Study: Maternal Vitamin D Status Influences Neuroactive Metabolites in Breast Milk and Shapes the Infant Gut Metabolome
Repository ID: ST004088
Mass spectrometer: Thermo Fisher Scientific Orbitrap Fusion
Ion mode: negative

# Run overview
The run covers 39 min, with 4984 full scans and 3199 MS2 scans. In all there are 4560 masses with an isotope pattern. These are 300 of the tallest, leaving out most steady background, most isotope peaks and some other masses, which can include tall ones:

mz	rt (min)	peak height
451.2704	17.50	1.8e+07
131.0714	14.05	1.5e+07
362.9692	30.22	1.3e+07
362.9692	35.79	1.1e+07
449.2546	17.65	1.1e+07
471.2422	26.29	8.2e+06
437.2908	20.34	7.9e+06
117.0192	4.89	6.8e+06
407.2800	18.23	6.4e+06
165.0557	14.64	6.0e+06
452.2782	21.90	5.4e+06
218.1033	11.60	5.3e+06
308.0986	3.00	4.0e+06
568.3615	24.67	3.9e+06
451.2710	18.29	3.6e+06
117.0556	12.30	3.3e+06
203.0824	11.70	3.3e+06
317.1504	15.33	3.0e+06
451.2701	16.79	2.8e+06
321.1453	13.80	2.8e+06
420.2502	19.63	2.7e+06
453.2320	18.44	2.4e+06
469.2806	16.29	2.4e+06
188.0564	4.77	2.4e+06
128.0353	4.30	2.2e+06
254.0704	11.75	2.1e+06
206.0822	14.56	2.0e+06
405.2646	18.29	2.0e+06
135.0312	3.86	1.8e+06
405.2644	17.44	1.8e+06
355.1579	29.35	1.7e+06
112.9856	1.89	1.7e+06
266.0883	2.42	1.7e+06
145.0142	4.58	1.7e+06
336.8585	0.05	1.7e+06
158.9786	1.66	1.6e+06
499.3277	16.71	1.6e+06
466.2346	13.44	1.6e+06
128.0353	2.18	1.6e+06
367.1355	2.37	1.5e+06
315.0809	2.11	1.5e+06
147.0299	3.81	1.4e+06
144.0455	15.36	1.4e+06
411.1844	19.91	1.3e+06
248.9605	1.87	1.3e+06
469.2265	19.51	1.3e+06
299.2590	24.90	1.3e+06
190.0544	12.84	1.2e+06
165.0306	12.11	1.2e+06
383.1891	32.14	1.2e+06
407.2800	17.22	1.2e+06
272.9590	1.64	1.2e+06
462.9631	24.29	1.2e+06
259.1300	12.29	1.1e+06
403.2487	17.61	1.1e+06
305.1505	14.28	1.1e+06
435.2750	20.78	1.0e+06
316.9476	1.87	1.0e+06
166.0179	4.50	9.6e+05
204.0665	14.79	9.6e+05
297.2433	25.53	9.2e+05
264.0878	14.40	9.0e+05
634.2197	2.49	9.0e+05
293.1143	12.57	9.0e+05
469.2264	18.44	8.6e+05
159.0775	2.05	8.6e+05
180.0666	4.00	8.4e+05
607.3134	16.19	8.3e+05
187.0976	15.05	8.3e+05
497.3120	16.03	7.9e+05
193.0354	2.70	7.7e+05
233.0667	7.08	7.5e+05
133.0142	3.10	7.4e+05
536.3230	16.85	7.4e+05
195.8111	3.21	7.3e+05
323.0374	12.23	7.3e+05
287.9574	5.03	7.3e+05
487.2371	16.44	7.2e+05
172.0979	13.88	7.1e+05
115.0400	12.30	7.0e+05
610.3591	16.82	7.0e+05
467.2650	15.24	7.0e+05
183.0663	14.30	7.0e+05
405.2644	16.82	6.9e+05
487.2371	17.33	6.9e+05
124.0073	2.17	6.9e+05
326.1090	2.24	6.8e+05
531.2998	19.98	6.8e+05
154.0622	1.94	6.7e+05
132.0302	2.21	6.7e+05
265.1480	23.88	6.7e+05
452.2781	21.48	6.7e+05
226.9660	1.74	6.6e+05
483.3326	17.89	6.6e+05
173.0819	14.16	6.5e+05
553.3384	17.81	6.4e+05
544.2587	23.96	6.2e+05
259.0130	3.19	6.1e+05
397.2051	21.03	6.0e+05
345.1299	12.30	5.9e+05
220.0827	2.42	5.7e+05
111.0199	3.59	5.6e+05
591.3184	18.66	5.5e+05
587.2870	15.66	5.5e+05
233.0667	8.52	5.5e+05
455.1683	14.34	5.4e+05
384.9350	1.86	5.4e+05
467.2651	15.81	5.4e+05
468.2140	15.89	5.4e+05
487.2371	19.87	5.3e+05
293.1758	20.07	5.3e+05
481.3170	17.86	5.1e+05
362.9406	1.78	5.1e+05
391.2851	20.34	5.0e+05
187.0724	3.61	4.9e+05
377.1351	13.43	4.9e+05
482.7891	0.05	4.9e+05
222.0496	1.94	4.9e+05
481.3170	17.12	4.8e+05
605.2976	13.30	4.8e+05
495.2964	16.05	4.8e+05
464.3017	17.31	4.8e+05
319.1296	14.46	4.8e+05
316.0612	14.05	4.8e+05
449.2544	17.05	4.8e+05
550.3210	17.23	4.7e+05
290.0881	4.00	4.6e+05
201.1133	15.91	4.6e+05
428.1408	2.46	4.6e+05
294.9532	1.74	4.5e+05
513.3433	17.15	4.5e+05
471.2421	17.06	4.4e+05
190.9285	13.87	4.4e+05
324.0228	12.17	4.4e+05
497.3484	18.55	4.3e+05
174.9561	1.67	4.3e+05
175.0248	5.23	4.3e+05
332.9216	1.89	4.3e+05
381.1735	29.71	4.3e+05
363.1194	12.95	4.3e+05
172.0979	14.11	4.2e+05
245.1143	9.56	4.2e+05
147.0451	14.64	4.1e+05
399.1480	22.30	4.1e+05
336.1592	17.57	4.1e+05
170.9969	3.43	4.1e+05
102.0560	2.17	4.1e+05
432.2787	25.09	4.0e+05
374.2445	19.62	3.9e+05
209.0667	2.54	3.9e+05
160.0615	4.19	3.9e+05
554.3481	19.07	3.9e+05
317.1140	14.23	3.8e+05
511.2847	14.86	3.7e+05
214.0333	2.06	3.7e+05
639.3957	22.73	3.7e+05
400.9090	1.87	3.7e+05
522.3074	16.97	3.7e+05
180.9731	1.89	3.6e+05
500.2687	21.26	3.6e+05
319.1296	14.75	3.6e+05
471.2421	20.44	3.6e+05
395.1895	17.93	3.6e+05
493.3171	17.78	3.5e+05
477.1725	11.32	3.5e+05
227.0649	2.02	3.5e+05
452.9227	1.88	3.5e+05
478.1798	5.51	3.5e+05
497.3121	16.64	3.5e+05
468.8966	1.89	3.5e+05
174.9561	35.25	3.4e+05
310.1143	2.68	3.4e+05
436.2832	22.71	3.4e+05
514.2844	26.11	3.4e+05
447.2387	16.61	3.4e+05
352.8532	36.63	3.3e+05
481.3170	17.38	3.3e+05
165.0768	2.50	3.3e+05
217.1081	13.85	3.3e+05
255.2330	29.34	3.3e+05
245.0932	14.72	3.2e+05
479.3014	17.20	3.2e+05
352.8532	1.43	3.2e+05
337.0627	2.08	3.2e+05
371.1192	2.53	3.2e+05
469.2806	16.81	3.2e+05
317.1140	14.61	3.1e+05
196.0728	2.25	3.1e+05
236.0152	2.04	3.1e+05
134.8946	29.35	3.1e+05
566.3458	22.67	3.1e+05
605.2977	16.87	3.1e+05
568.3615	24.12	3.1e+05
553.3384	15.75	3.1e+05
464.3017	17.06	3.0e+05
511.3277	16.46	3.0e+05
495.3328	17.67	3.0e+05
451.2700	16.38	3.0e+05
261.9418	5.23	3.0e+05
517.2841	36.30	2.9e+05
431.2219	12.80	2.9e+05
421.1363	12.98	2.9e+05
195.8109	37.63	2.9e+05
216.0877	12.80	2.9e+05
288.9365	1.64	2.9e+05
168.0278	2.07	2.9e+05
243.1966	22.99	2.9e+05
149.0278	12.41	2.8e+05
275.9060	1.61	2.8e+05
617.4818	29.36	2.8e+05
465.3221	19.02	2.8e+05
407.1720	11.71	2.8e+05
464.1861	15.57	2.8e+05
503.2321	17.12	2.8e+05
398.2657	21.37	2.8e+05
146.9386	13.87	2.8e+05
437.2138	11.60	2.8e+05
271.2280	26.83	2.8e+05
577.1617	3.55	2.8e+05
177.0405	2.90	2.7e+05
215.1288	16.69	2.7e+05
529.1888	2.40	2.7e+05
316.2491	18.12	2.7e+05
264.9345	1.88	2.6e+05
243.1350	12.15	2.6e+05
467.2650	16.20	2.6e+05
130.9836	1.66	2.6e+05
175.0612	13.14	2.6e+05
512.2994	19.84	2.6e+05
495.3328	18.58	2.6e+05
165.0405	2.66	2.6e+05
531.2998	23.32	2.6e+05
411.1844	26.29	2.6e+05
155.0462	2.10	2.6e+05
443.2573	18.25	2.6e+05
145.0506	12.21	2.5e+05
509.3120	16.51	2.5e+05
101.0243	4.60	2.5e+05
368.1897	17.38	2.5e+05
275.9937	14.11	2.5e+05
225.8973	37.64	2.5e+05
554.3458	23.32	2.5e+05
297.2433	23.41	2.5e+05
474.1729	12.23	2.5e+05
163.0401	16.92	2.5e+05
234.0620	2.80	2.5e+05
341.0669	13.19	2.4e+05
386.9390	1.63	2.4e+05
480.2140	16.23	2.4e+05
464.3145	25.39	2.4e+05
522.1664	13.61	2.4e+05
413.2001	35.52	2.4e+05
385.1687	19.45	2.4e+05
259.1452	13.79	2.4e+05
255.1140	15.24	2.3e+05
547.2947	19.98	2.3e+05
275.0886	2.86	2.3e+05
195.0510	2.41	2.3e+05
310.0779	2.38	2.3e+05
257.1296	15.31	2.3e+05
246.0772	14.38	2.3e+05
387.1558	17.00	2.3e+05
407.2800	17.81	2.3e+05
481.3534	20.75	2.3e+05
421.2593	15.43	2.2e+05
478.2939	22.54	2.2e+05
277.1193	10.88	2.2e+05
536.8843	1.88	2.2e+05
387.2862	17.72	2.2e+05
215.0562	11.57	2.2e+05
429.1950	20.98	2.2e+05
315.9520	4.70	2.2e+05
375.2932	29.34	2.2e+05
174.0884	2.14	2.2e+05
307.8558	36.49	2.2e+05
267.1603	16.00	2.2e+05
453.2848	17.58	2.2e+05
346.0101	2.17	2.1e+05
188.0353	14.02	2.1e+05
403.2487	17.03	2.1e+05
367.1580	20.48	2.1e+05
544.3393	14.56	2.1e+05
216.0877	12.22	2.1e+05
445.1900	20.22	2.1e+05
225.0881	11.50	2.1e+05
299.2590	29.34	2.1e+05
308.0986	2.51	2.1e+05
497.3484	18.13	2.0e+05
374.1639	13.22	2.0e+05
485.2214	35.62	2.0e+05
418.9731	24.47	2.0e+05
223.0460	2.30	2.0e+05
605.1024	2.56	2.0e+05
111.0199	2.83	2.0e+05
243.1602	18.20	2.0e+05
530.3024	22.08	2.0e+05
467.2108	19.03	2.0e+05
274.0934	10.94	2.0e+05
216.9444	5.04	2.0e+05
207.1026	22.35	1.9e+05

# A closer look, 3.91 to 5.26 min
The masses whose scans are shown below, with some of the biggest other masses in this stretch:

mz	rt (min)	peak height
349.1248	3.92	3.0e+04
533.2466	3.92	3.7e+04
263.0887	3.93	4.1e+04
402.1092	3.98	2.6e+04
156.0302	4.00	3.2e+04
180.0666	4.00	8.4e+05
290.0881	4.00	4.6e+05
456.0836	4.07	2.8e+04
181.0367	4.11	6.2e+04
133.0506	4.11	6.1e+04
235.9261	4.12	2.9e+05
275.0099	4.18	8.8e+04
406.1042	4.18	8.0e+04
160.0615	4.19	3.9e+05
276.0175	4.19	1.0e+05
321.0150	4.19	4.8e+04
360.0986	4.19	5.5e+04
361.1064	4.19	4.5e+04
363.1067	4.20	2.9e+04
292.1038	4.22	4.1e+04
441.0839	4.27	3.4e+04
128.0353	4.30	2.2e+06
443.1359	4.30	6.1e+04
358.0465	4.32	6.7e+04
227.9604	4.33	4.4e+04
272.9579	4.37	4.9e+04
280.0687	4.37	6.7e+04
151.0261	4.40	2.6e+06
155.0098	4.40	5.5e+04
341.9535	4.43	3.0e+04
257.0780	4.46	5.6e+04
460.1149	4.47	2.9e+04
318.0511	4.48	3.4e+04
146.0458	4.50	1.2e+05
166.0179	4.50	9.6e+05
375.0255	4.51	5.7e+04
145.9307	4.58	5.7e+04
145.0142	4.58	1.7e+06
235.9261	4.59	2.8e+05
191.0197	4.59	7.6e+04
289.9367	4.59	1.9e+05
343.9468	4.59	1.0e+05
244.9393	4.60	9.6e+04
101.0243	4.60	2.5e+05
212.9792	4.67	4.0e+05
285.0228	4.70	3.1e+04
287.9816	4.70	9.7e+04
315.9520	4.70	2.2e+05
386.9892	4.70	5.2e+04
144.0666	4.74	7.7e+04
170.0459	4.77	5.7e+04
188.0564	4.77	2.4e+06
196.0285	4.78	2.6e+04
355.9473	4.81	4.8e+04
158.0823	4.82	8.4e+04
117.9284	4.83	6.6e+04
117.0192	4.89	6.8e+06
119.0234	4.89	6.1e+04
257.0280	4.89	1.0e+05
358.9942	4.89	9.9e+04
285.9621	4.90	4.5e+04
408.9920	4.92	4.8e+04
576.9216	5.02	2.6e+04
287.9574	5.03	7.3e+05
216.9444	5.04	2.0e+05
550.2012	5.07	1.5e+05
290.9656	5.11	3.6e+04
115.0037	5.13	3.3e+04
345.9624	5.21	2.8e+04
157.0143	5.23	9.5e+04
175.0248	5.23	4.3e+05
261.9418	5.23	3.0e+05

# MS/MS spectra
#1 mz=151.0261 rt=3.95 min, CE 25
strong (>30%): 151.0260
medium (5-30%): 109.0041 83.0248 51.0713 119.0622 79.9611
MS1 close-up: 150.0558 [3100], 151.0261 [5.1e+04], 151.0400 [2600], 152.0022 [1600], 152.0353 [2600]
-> The ion is C5H3N4O2-. Confidence 0.92.
Peak assignments:
- 83.0248 C3H3N2O- (C2N2O lost)
- 109.0041 C4HN2O2- (CH2N2 lost)
- 151.0260 precursor

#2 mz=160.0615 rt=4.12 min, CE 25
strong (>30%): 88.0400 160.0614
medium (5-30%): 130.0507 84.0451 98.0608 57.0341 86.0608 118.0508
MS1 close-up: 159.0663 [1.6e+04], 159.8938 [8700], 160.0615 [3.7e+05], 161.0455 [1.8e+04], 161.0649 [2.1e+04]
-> Ion C6H10NO4-, likely [M-H]- of C6H11NO4; structure open. Confidence 1.00. Likely class: Carboxylic acids and derivatives.
Peak assignments:
- 57.0341 C3H5O-
- 84.0451 C4H6NO- (C2H4O3 lost)
- 86.0608 C4H8NO- (C2H2O3 lost)
- 88.0400 C3H6NO2- (C3H4O2 lost)
- 98.0608 C5H8NO- (CH2O3 lost)
- 118.0508 C4H8NO3- (C2H2O lost)
- 130.0507 C5H8NO3- (CH2O lost)
- 160.0614 precursor
Chance of each structure for C6H11NO4 [M-H]-:
- 2-acetamido-3-hydroxy-2-methylpropanoic acid, CC(=O)NC(C)(CO)C(=O)O, p=0.25
- 2-[acetyl(methyl)amino]-3-hydroxypropanoic acid, CC(=O)N(C)C(CO)C(=O)O, p=0.05
- other, p=0.70

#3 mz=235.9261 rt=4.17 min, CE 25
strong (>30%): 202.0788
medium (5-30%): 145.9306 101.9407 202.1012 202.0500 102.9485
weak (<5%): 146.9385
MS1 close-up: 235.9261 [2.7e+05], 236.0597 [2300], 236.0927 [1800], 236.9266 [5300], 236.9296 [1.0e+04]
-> Reads as inorganic or metal-containing ion. Confidence 0.80.

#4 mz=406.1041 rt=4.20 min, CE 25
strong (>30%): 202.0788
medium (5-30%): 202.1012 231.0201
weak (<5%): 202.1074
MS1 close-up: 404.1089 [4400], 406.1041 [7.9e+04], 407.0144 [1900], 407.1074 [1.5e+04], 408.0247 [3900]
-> Tentative formulas, best first: C19H18F2N3O3S- 0.10.

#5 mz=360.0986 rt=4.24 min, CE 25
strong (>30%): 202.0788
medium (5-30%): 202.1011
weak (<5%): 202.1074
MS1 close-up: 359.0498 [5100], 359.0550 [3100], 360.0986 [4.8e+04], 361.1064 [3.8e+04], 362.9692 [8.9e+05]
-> No confident match or formula.

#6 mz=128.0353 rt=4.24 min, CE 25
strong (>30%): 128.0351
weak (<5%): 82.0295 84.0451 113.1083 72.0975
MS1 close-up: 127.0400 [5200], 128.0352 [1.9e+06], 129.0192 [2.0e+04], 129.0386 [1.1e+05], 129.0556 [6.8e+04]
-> The ion is C5H6NO3-. Confidence 1.00.
Peak assignments:
- 82.0295 C4H4NO- (CH2O2 lost)
- 84.0451 C4H6NO- (CO2 lost)
- 128.0351 precursor

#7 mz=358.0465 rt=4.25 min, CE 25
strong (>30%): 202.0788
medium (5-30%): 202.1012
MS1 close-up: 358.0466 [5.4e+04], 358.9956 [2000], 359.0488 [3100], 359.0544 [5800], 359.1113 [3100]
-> Tentative formulas, best first: C17H10F2N3O2S- 0.12.

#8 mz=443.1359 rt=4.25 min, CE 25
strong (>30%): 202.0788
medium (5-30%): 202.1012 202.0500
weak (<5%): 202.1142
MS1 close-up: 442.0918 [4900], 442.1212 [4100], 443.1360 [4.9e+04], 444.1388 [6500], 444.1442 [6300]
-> Tentative formulas, best first: C22H21F2N4O2S- 0.38.

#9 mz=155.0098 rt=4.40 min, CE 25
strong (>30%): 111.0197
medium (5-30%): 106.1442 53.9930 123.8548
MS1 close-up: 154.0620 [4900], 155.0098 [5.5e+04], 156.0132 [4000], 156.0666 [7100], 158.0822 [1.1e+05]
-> Ion C5H3N2O4-, likely [M-H]- of C5H4N2O4; structure open. Confidence 0.98.
Peak assignments:
- 111.0197 C4H3N2O2- (CO2 lost)
Chance of each structure for C5H4N2O4 [M-H]-:
- Orotic acid, O=C(O)c1cc(O)nc(O)n1, p=0.36
- 1H-pyrazole-3,5-dicarboxylic acid, O=C(O)c1cc(C(=O)O)[nH]n1, p=0.04
- other, p=0.60

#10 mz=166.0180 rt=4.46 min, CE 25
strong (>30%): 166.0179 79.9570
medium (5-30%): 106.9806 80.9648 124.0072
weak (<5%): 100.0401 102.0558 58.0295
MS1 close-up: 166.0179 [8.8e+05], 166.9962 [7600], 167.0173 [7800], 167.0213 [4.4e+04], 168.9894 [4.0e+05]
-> [M-H]- of C4H9NO4S, probably N-Acetyltaurine, CC(=O)NCCS(=O)(=O)O. Confidence 0.74. Likely class: Organic sulfonic acids and derivatives.
Peak assignments:
- 58.0295 C2H4NO-
- 80.9648 HO3S- (C4H7NO lost)
- 100.0401 C4H6NO2- (H2O2S lost)
- 102.0558 C4H8NO2- (O2S lost)
- 106.9806 C2H3O3S- (C2H5NO lost)
- 124.0072 C2H6NO3S- taurine
- 166.0179 precursor
Chance of each structure for C4H9NO4S [M-H]-:
- N-Acetyltaurine, CC(=O)NCCS(=O)(=O)O, p=0.74
- other, p=0.26

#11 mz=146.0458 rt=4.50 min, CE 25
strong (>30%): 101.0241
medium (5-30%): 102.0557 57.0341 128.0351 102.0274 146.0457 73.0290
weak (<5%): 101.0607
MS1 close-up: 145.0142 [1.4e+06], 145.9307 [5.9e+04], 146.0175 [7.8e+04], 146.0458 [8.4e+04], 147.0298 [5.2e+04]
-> [M-H]- of C5H9NO4; a weak lead is glutamic acid, NC(CCC(=O)O)C(=O)O or something close to it. Confidence 0.55. The spectrum may be mixed.
Peak assignments:
- 57.0341 C3H5O- (C2H3NO3 lost)
- 73.0290 C3H5O2- (C2H3NO2 lost)
- 101.0241 C4H5O3- (CH3NO lost)
- 102.0557 C4H8NO2- (CO2 lost)
- 128.0351 C5H6NO3- (H2O lost)
- 146.0457 precursor
Chance of each structure for C5H9NO4 [M-H]-:
- glutamic acid, NC(CCC(=O)O)C(=O)O, p=0.34
- 5-amino-4-hydroxy-5-oxopentanoic acid, NC(=O)C(O)CCC(=O)O (in silico), p=0.04
- threo-beta-Methylaspartic acid, CC(C(=O)O)C(N)C(=O)O, p=0.04
- 4-amino-3-hydroxy-2-methyl-4-oxobutanoic acid, CC(C(=O)O)C(O)C(N)=O (in silico), p=0.03
- other, p=0.55

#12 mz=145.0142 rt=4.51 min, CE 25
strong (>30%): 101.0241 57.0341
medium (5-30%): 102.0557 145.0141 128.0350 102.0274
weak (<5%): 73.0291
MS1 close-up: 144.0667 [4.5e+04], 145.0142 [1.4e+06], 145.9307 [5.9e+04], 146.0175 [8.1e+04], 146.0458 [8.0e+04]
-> Ion C5H5O5-, likely [M-H]- of C5H6O5; structure open. Confidence 0.98.
Peak assignments:
- 57.0341 C3H5O- (C2O4 lost)
- 73.0291 C3H5O2- (C2O3 lost)
- 101.0241 C4H5O3- (CO2 lost)
- 145.0141 precursor
Chance of each structure for C5H6O5 [M-H]-:
- Alpha-ketoglutaric acid, O=C(O)CCC(=O)C(=O)O, p=0.38
- 2-(carboxymethyl)oxirane-2-carboxylic acid, O=C(O)CC1(C(=O)O)CO1, p=0.06
- 5-hydroxy-2,4-dioxopentanoic acid, O=C(CO)CC(=O)C(=O)O, p=0.04
- oxetane-2,3-dicarboxylic acid, O=C(O)C1COC1C(=O)O, p=0.04
- other, p=0.48

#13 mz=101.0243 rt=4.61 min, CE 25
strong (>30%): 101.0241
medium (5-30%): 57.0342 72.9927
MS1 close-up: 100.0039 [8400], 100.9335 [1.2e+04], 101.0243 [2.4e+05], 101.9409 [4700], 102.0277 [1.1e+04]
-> Appears at about the same time as scan 12, whose fragments include this mass, so it may be a piece formed before the scan. Without that clue: Ion C4H5O3-, likely [M-H]- of C4H6O3; structure open. Confidence 0.92.
Peak assignments:
- 57.0342 C3H5O- (CO2 lost)
- 72.9927 C2HO3- (C2H4 lost)
- 101.0241 precursor
Chance of each structure for C4H6O3 [M-H]-:
- Acetoacetic acid, CC(=O)CC(=O)O, p=0.11
- Succinic acid semialdehyde, O=CCCC(=O)O, p=0.07
- 2-hydroxy-2-butenoic acid, CC=C(O)C(=O)O, p=0.05
- Ethyl glyoxylate, CCOC(=O)C=O, p=0.03
- other, p=0.74

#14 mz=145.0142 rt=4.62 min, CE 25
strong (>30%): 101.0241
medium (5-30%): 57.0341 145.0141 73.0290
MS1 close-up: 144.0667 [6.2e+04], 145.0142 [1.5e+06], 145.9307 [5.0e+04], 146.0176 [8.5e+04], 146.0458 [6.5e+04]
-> [M-H]- of C5H6O5, probably Alpha-ketoglutaric acid, O=C(O)CCC(=O)C(=O)O. Confidence 0.72.
Peak assignments:
- 57.0341 C3H5O- (C2O4 lost)
- 73.0290 C3H5O2- (C2O3 lost)
- 101.0241 C4H5O3- (CO2 lost)
- 145.0141 precursor
Chance of each structure for C5H6O5 [M-H]-:
- Alpha-ketoglutaric acid, O=C(O)CCC(=O)C(=O)O, p=0.72
- other, p=0.28

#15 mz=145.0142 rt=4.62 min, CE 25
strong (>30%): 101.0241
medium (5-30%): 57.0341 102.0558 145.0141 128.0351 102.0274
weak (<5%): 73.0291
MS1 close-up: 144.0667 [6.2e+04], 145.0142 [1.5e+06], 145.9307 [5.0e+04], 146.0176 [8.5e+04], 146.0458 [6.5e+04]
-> Ion C5H5O5-, likely [M-H]- of C5H6O5; structure open. Confidence 0.98.
Peak assignments:
- 57.0341 C3H5O- (C2O4 lost)
- 73.0291 C3H5O2- (C2O3 lost)
- 101.0241 C4H5O3- (CO2 lost)
- 145.0141 precursor
Chance of each structure for C5H6O5 [M-H]-:
- Alpha-ketoglutaric acid, O=C(O)CCC(=O)C(=O)O, p=0.38
- 2-(carboxymethyl)oxirane-2-carboxylic acid, O=C(O)CC1(C(=O)O)CO1, p=0.06
- 5-hydroxy-2,4-dioxopentanoic acid, O=C(CO)CC(=O)C(=O)O, p=0.04
- oxetane-2,3-dicarboxylic acid, O=C(O)C1COC1C(=O)O, p=0.04
- other, p=0.48

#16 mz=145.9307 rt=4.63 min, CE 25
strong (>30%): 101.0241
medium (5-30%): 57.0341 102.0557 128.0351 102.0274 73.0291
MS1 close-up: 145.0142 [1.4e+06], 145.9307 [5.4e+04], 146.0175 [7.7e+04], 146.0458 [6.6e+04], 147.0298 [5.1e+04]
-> No confident match or formula. The spectrum may be mixed.

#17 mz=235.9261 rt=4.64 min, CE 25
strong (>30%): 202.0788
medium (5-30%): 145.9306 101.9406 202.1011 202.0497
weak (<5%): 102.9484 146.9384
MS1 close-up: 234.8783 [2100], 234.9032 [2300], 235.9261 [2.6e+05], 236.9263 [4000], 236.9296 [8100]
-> Reads as inorganic or metal-containing ion. Confidence 0.80.

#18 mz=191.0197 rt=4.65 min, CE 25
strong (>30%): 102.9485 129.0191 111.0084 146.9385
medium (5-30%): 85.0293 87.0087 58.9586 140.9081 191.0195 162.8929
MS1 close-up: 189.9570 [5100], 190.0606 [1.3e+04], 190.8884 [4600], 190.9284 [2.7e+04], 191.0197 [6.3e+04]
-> Elutes with scan 14, and together they fit one molecule, C5H6O5, as [M-H]- there and [M+HCOO]- here. So this ion is probably C6H7O7-.

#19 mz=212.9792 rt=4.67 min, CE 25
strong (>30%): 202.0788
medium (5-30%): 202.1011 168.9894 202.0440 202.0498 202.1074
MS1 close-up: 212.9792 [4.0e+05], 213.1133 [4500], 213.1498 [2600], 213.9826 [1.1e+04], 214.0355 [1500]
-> The ion is C4F7O2-. Much of the strong signal is not assigned to this ion.

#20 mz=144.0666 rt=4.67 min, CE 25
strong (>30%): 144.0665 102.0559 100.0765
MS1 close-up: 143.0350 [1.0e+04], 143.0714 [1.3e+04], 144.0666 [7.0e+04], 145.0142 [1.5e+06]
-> Ion formula probably C6H10NO3-. May be an in-source fragment. Confidence 0.89.
Peak assignments:
- 100.0765 C5H10NO- (CO2 lost)
- 102.0559 C4H8NO2- (C2H2O lost)
- 144.0665 precursor

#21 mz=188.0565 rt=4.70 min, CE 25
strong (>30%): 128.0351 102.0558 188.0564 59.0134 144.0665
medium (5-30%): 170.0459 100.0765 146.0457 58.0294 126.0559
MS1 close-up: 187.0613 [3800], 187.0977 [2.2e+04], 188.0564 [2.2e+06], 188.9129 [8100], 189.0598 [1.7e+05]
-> Putatively N-acetyl-dl-glutamic acid (C7H11NO5, [M-H]-): CC(O)=NC(CCC(=O)O)C(=O)O. Class: Organic acids and derivatives / Carboxylic acids and derivatives.
Peak assignments:
- 58.0294 C2H4NO-
- 59.0134 C2H3O2- acetate or sugar cross-ring ion
- 100.0765 C5H10NO- (C2O4 lost)
- 102.0558 C4H8NO2- (C3H2O3 lost)
- 126.0559 C6H8NO2- (CH2O3 lost)
- 128.0351 C5H6NO3- (piece *CC(N=C(C)O)C(=O)O)
- 144.0665 C6H10NO3- (CO2 lost)
- 146.0457 C5H8NO4- (C2H2O lost)
- 170.0459 C7H8NO4- (H2O lost)
- 188.0564 precursor

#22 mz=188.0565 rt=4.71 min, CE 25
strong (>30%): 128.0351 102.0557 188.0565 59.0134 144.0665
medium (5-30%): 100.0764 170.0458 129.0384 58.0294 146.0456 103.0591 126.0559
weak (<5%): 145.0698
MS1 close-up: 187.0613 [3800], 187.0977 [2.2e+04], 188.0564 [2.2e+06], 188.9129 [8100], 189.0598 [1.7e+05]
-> [M-H]-, C7H11NO5, CC(O)=NC(CCC(=O)O)C(=O)O, N-acetyl-dl-glutamic acid [level 2]. Class: Organic acids and derivatives / Carboxylic acids and derivatives.
Peak assignments:
- 58.0294 C2H4NO-
- 59.0134 C2H3O2- acetate or sugar cross-ring ion
- 100.0764 C5H10NO- (C2O4 lost)
- 102.0557 C4H8NO2- (C3H2O3 lost)
- 126.0559 C6H8NO2- (CH2O3 lost)
- 128.0351 C5H6NO3- (piece *CC(N=C(C)O)C(=O)O)
- 144.0665 C6H10NO3- (CO2 lost)
- 146.0456 C5H8NO4- (C2H2O lost)
- 170.0458 C7H8NO4- (H2O lost)
- 188.0565 precursor

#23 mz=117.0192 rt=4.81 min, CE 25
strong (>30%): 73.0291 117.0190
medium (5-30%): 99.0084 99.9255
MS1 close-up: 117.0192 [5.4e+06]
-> Ion C4H5O4-, likely [M-H]- of C4H6O4; structure open. Confidence 0.97.
Peak assignments:
- 73.0291 C3H5O2- (CO2 lost)
- 99.0084 C4H3O3- (H2O lost)
- 117.0190 precursor
Chance of each structure for C4H6O4 [M-H]-:
- Succinic acid, O=C(O)CCC(=O)O, p=0.37
- other, p=0.63

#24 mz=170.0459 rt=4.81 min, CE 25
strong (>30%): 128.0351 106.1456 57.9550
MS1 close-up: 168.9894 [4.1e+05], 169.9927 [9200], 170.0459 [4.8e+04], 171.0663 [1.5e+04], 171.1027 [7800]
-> Elutes with scan 21, whose fragments include this mass, so it may be a piece formed before the scan. Without that clue: Ion C7H8NO4-, likely [M-H]- of C7H9NO4; structure open. Confidence 0.72.
Peak assignments:
- 128.0351 C5H6NO3- (C2H2O lost)
Chance of each structure for C7H9NO4 [M-H]-:
- 1-acetyl-5-oxopyrrolidine-2-carboxylic acid, CC(=O)N1C(=O)CCC1C(=O)O, p=0.10
- 4-acetyl-6-methylmorpholine-2,5-dione, CC(=O)N1CC(=O)OC(C)C1=O, p=0.03
- other, p=0.87

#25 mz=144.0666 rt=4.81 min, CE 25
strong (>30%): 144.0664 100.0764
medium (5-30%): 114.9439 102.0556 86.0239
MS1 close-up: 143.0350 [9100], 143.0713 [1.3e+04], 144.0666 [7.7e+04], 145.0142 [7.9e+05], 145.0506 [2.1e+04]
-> Ion C6H10NO3-, likely [M-H]- of C6H11NO3; structure open. Confidence 0.96.
Peak assignments:
- 86.0239 C3H4NO2- (C3H6O lost)
- 100.0764 C5H10NO- (CO2 lost)
- 102.0556 C4H8NO2- (C2H2O lost)
- 144.0664 precursor
Chance of each structure for C6H11NO3 [M-H]-:
- 4-acetamidobutanoate, CC(=O)NCCCC(=O)O, p=0.48
- 2-acetamidobutanoic acid, CCC(NC(C)=O)C(=O)O, p=0.20
- other, p=0.32

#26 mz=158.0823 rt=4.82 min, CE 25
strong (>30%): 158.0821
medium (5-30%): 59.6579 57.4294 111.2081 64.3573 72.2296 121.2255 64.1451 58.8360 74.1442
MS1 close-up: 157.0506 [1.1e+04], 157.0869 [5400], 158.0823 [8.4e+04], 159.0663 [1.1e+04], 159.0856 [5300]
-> Ion formula probably C7H12NO3-. This scan alone may not settle the call. Much of the strong signal is not assigned to this ion.

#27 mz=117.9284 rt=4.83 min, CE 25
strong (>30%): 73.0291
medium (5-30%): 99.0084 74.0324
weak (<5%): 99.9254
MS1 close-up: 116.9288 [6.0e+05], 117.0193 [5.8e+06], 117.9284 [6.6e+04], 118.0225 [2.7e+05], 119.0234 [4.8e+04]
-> No confident match or formula. The spectrum may be mixed.

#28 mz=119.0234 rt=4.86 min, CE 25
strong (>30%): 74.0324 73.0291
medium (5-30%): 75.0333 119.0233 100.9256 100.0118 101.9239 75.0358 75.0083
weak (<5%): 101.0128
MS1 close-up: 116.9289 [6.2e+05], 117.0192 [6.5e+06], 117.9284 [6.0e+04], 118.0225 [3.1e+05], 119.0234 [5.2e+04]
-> No annotation.

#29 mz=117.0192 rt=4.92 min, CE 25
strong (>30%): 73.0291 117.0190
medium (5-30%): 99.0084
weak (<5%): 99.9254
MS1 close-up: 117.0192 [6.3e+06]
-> Ion C4H5O4-, likely [M-H]- of C4H6O4; structure open. Confidence 0.97.
Peak assignments:
- 73.0291 C3H5O2- (CO2 lost)
- 99.0084 C4H3O3- (H2O lost)
- 117.0190 precursor
Chance of each structure for C4H6O4 [M-H]-:
- Succinic acid, O=C(O)CCC(=O)O, p=0.37
- other, p=0.63

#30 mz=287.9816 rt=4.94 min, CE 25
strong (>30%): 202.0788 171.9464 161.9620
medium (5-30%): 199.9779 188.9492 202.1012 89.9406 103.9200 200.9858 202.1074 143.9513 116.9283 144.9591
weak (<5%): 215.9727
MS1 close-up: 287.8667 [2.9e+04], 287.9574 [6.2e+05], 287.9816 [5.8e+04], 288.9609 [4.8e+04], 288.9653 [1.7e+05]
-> Reads as inorganic or metal-containing ion. Confidence 0.80. The spectrum may be mixed.

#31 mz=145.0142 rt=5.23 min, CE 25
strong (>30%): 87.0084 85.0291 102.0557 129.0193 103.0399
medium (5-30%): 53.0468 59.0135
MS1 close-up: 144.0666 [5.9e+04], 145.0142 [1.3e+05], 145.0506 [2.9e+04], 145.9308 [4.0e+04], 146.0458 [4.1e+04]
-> Ion C5H5O5-, likely [M-H]- of C5H6O5; structure open. Confidence 0.82.
Peak assignments:
- 59.0135 C2H3O2- (C3H2O3 lost)
- 87.0084 C3H3O3- (C2H2O2 lost)
Chance of each structure for C5H6O5 [M-H]-:
- 4-hydroxy-2,5-dioxopentanoic acid, O=CC(O)CC(=O)C(=O)O, p=0.17
- trioxocane-4,8-dione, O=C1CCCC(=O)OOO1, p=0.11
- other, p=0.72

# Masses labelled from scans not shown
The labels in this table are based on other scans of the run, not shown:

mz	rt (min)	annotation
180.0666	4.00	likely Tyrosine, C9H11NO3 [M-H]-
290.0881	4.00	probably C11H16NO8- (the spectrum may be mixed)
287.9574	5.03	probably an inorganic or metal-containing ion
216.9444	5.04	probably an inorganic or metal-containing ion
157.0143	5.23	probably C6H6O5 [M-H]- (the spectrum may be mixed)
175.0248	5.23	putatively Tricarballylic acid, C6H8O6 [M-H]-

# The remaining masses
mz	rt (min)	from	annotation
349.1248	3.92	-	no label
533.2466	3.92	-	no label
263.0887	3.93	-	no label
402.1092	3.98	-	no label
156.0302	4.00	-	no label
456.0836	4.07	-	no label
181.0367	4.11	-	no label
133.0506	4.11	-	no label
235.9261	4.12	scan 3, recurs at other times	probably an inorganic or metal-containing ion (perhaps background, or a peak's tail)
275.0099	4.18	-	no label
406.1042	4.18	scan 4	no label
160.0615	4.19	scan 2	probably C6H11NO4 [M-H]-
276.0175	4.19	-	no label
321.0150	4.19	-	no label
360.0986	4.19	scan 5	no label
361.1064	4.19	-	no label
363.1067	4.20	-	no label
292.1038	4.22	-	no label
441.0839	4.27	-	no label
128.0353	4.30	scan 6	C5H6NO3-
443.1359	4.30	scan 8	no label
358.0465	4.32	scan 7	no label
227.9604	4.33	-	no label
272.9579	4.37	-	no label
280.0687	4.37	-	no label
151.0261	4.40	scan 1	C5H3N4O2-
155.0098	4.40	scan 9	probably C5H4N2O4 [M-H]-
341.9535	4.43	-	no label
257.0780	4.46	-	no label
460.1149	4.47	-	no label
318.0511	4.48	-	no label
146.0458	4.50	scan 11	tentatively glutamic acid or an isomer, C5H9NO4 [M-H]- (the spectrum may be mixed)
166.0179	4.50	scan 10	likely N-Acetyltaurine, C4H9NO4S [M-H]-
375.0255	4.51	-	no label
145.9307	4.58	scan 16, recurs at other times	no label (perhaps background, or a peak's tail)
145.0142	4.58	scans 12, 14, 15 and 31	likely Alpha-ketoglutaric acid, C5H6O5 [M-H]-
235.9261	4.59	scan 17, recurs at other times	probably an inorganic or metal-containing ion (perhaps background, or a peak's tail)
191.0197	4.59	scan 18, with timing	probably [M+HCOO]- of the molecule that gives 145.0142 (likely Alpha-ketoglutaric acid)
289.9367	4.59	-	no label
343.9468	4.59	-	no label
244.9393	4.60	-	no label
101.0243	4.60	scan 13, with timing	C4H5O3-, probably an in-source fragment of the molecule that gives 145.0142 (likely Alpha-ketoglutaric acid)
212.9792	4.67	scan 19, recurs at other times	probably C4F7O2- (the spectrum may be mixed) (perhaps background, or a peak's tail)
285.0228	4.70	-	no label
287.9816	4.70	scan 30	probably an inorganic or metal-containing ion
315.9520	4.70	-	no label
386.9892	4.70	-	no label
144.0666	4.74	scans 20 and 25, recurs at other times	probably C6H11NO3 [M-H]- (perhaps background, or a peak's tail)
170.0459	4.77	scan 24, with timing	C7H8NO4-, probably an in-source fragment of the molecule that gives 188.0564 (putatively N-acetyl-dl-glutamic acid)
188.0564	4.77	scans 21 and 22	putatively N-acetyl-dl-glutamic acid, C7H11NO5 [M-H]-
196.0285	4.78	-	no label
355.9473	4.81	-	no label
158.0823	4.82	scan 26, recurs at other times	tentatively C7H12NO3- (the spectrum may be mixed) (perhaps background, or a peak's tail)
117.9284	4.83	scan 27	no label
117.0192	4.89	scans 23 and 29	probably C4H6O4 [M-H]-
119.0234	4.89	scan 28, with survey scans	probably an isotope peak of 117.0192
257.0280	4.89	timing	probably [2M+Na-2H]- of the molecule that gives 117.0192 (C4H6O4)
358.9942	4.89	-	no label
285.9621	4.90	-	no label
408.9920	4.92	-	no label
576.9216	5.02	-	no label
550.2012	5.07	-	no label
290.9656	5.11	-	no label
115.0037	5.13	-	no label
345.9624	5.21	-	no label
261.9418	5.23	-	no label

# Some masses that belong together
- At 4.58 min, 3 masses probably come from one molecule, likely Alpha-ketoglutaric acid (C5H6O5): 145.0142 [M-H]-, 191.0197 [M+HCOO]- and 101.0243 fragment.
- At 4.77 min, 2 masses probably come from one molecule, putatively N-acetyl-dl-glutamic acid (C7H11NO5): 188.0564 [M-H]- and 170.0459 fragment.
- At 4.89 min, 2 masses probably come from one molecule, C4H6O4: 117.0192 [M-H]- and 257.0280 [2M+Na-2H]-.